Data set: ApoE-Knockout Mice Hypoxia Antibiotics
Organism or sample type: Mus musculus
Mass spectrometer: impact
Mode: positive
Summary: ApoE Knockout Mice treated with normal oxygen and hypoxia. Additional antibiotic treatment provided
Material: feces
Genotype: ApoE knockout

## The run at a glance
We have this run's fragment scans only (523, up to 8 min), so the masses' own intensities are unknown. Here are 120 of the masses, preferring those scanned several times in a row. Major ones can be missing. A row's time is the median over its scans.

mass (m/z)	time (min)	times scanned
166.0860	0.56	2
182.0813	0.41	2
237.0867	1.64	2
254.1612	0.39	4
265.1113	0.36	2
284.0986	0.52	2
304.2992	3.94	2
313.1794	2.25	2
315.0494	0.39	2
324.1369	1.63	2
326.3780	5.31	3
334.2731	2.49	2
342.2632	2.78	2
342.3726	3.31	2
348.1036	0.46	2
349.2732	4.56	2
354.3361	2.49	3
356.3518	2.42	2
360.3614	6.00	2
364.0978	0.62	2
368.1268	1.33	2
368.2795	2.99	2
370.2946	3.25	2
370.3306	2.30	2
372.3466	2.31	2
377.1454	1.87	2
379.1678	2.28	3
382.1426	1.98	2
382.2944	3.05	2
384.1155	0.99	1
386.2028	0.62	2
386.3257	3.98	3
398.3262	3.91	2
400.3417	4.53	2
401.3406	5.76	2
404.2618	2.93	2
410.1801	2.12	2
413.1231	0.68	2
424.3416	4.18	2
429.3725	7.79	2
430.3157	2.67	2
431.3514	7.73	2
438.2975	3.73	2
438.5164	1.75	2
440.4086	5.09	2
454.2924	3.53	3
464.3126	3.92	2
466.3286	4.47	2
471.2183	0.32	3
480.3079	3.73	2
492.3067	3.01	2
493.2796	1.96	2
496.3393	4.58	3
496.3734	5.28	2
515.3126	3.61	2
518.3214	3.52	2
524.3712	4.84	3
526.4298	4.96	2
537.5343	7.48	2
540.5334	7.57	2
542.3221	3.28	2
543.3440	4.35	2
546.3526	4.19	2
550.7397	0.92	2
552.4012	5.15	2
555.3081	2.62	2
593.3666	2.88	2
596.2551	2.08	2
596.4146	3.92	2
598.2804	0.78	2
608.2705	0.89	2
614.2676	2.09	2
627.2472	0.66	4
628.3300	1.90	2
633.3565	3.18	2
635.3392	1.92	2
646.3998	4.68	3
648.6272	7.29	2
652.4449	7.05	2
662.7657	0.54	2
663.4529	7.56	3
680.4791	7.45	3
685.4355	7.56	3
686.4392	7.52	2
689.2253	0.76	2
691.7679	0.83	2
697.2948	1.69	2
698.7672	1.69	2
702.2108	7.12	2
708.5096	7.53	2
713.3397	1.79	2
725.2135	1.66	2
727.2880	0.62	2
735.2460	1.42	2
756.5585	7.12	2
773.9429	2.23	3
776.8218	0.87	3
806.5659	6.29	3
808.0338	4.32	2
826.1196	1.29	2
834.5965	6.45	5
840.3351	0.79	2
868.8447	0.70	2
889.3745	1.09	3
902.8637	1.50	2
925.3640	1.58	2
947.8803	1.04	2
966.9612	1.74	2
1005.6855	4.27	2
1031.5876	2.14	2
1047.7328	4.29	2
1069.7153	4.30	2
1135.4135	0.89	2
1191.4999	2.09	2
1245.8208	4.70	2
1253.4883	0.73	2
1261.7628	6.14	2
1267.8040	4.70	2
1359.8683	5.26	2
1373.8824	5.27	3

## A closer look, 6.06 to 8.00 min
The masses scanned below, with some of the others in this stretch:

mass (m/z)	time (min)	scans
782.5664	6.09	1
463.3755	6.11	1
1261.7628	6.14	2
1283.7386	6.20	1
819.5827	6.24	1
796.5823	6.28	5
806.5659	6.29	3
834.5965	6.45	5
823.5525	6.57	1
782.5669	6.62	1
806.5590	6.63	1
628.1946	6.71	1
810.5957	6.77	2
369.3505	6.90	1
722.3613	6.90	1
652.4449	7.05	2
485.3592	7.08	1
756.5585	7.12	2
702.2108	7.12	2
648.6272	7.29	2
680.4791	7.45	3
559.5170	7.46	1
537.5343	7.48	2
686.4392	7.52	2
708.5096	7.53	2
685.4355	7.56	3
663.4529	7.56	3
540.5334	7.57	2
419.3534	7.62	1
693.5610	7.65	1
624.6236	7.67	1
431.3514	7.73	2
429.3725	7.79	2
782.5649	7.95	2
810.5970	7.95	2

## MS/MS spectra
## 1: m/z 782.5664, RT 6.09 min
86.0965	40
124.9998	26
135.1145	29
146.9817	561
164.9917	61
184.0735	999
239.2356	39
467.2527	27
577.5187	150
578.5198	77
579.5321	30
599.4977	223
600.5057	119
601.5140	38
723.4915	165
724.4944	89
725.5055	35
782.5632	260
The ion is C42H82NNaO8P+. Confidence 1.00. Class: Glycerophospholipids.
Assigned peaks:
- 86.0965 C5H12N+
- 146.9817 C2H5NaO4P+
- 164.9917 C2H7NaO5P+
- 577.5187 C37H69O4+
- 723.4915 C39H73NaO8P+ loss of C3H9N
- 782.5632 C42H82NNaO8P+ precursor

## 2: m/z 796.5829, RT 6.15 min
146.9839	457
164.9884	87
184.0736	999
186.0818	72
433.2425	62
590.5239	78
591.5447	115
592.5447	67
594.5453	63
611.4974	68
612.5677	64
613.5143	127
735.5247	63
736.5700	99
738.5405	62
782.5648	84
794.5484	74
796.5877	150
Ion formula probably C45H83NO8P+.
Assigned peaks:
- 146.9839 C4H4O4P+
- 184.0736 C5H15NO4P+
- 592.5447 C41H70NO+
- 594.5453 C37H72NO4+
- 738.5405 C42H77NO7P+ loss of C3H6O
- 796.5877 C45H83NO8P+ precursor

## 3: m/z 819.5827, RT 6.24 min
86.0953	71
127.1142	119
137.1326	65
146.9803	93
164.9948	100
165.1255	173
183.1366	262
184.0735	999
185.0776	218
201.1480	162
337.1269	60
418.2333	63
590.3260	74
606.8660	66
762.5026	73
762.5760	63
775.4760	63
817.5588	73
Low-mass fragments fit 137.1326 C10H17+. Formula: undetermined. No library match.

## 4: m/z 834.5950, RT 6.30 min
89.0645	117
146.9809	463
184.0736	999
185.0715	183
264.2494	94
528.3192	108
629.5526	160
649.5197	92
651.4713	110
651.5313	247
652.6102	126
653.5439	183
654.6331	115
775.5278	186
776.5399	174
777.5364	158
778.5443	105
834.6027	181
The ion is C46H86NNaO8P+. Confidence 0.92. Class: Glycerophospholipids. This ion alone may not settle the call.
Assigned peaks:
- 146.9809 C2H5NaO4P+
- 629.5526 C44H71NO+•
- 649.5197 C43H69O4+
- 651.4713 C36H69NaO6P+ loss of C10H17NO2
- 834.6027 C46H86NNaO8P+ precursor

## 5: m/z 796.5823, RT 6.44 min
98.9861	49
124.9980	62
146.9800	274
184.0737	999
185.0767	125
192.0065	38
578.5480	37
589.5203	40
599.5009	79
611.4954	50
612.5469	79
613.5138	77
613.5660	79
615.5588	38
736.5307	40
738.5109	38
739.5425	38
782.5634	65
Ion formula probably C45H83NO8P+.
Assigned peaks:
- 184.0737 C5H15NO4P+
- 589.5203 C38H69O4+
- 599.5009 C39H67O4+ loss of C6H16NO4P
- 612.5469 C37H75NO3P+ loss of C8H8O5
- 613.5660 C38H78O3P+ loss of C7H5NO5

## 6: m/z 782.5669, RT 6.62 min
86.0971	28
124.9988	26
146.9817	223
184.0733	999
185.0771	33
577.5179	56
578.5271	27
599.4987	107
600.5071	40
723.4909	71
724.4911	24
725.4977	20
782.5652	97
The ion is C42H82NNaO8P+. Confidence 0.97. Class: Glycerophospholipids.
Assigned peaks:
- 146.9817 C2H5NaO4P+
- 599.4987 C37H68NaO4+ loss of C5H14NO4P
- 600.5071 C33H72NNaO4P+ loss of C9H10O4
- 723.4909 C39H73NaO8P+ loss of C3H9N
- 782.5652 C42H82NNaO8P+ precursor

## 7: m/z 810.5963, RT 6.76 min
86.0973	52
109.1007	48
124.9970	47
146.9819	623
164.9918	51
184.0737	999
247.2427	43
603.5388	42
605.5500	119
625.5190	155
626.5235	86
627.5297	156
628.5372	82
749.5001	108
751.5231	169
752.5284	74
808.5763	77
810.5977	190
Ion C46H85NO8P+, likely [M+H]+ of C46H84NO8P; structure open. Confidence 0.94. Class: Glycerophospholipids.
Assigned peaks:
- 109.1007 C8H13+
- 184.0737 C5H15NO4P+
- 605.5500 C39H73O4+
- 625.5190 C41H69O4+
- 810.5977 C46H85NO8P+ precursor

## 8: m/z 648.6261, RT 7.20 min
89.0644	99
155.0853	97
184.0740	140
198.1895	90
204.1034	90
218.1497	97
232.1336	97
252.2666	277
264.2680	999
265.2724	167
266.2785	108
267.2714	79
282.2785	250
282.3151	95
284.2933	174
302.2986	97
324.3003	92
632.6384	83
Cer 18:1;O2/24:1, C42H81NO3, [M+H]+; ceramide by its class-specific fragments. Double-bond positions are not determined.
Assigned peaks:
- 155.0853 C12H11+
- 264.2680 C18H34N+
- 282.2785 C18H36NO+
- 282.3151 C19H40N+

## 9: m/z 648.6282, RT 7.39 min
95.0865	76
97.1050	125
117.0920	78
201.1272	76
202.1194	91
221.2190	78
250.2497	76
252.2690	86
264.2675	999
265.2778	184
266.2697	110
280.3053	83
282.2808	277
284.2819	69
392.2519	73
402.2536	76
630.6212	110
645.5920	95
Ion C42H82NO3+, likely [M+H]+ of C42H81NO3; structure open. Confidence 1.00. Class: Sphingolipids.
Assigned peaks:
- 201.1272 C14H17O+
- 252.2690 C17H34N+
- 264.2675 C18H34N+

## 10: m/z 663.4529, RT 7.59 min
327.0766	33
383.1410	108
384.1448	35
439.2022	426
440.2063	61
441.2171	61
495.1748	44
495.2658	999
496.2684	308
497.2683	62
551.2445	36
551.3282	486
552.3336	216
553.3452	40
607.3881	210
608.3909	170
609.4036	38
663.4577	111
[M+H]+, C42H63O4P, CC(C)(C)c1ccc(OP(=O)(Oc2ccc(C(C)(C)C)cc2C(C)(C)C)Oc2ccc(C(C)(C)C)cc2C(C)(C)C)c(C(C)(C)C)c1, Tris(2,4-di-tert-butylphenyl)phosphate [level 2].
Assigned peaks:
- 327.0766 C18H16O4P+
- 383.1410 C22H24O4P+
- 439.2022 C26H32O4P+
- 495.2658 C30H40O4P+ loss of C12H24
- 551.3282 C34H48O4P+ loss of C8H16
- 607.3881 C38H56O4P+ loss of C4H8
- 663.4577 C42H64O4P+ precursor

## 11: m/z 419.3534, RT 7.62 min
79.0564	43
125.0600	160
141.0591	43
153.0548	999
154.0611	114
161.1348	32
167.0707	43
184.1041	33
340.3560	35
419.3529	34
Ion C27H47O3+, likely [M+H]+ of C27H46O3; structure open. Confidence 0.90.
Assigned peaks:
- 125.0600 C7H9O2+
- 153.0548 C8H9O3+
- 167.0707 C9H11O3+
- 419.3529 C27H47O3+ precursor
Candidates for C27H46O3 [M+H]+, with the chance of each:
- CCCCCCCCCCCCCCCCCCCCC1=CC(=O)C=C(OC)C1=O (in silico): 8%
- COc1c(O)cc(O)cc1CCC(C)CCCC(C)CCCC(C)CCC=C(C)C: 4%
- none of these: 88%

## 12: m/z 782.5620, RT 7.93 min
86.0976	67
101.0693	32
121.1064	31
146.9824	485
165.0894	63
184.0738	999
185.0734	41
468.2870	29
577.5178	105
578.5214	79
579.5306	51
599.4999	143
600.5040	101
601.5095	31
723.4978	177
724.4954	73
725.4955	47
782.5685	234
The ion is C42H82NNaO8P+. Confidence 0.97. Class: Glycerophospholipids.
Assigned peaks:
- 146.9824 C2H5NaO4P+
- 165.0894 C8H14NaO2+
- 579.5306 C35H72NaO4+
- 599.4999 C37H68NaO4+ loss of C5H14NO4P
- 782.5685 C42H82NNaO8P+ precursor

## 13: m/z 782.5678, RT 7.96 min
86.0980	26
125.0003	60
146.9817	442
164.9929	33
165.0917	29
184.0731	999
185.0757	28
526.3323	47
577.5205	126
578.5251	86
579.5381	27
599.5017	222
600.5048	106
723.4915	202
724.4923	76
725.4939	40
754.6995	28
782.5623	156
The ion is C42H82NNaO8P+. Confidence 0.97. Class: Glycerophospholipids.
Assigned peaks:
- 146.9817 C2H5NaO4P+
- 723.4915 C39H73NaO8P+ loss of C3H9N
- 782.5623 C42H82NNaO8P+ precursor

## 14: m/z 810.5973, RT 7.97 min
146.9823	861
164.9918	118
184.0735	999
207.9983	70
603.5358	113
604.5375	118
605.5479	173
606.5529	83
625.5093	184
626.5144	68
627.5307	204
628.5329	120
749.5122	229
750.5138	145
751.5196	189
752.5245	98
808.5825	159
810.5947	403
The ion is C44H86NNaO8P+. Confidence 0.95. Class: Glycerophospholipids.
Assigned peaks:
- 146.9823 C2H5NaO4P+
- 164.9918 C2H7NaO5P+
- 207.9983 C3H8NNaO6P+
- 603.5358 C39H71O4+
- 627.5307 C39H72NaO4+ loss of C5H14NO4P
- 810.5947 C44H86NNaO8P+ precursor

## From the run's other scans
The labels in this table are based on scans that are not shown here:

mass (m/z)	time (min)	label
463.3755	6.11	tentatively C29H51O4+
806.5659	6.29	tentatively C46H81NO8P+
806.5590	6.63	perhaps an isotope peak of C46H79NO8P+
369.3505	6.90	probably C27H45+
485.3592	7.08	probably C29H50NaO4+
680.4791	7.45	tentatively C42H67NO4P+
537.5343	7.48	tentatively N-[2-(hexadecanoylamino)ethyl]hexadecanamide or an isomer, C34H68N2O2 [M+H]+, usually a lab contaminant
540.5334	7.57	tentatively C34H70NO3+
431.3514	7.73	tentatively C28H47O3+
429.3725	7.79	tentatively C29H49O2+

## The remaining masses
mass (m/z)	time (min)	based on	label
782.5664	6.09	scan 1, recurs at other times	C42H82NNaO8P+ (perhaps background, or a peak's tail)
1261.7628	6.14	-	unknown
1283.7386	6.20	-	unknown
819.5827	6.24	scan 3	unknown
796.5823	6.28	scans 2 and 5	tentatively C45H83NO8P+
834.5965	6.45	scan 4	probably C46H86NNaO8P+
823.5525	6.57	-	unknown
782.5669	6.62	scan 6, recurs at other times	C42H82NNaO8P+ (perhaps background, or a peak's tail)
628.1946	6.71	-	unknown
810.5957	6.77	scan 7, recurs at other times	probably C46H84NO8P [M+H]+ (perhaps background, or a peak's tail)
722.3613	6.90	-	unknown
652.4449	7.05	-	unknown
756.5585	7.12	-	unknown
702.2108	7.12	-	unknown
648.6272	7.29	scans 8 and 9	Cer 18:1;O2/24:1, C42H81NO3 [M+H]+
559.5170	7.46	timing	probably [M+Na]+ of the molecule that gives 537.5343 (tentatively N-[2-(hexadecanoylamino)ethyl]hexadecanamide or an isomer), usually a lab contaminant
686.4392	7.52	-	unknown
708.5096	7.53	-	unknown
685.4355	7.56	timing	probably [M+Na]+ of the molecule that gives 663.4529 (putatively Tris(2,4-di-tert-butylphenyl)phosphate), usually a lab contaminant
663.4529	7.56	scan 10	putatively Tris(2,4-di-tert-butylphenyl)phosphate, C42H63O4P [M+H]+, usually a lab contaminant
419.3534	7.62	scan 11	probably C27H46O3 [M+H]+
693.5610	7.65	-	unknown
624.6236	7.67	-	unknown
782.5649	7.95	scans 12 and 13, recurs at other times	C42H82NNaO8P+ (perhaps background, or a peak's tail)
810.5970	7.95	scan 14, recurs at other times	C44H86NNaO8P+ (perhaps background, or a peak's tail)

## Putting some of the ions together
- At 7.48 min, 2 masses probably come from one molecule, tentatively N-[2-(hexadecanoylamino)ethyl]hexadecanamide or an isomer (C34H68N2O2), usually a lab contaminant: 537.5343 [M+H]+ and 559.5170 [M+Na]+.
- At 7.56 min, 2 masses probably come from one molecule, putatively Tris(2,4-di-tert-butylphenyl)phosphate (C42H63O4P), usually a lab contaminant: 663.4529 [M+H]+ and 685.4355 [M+Na]+.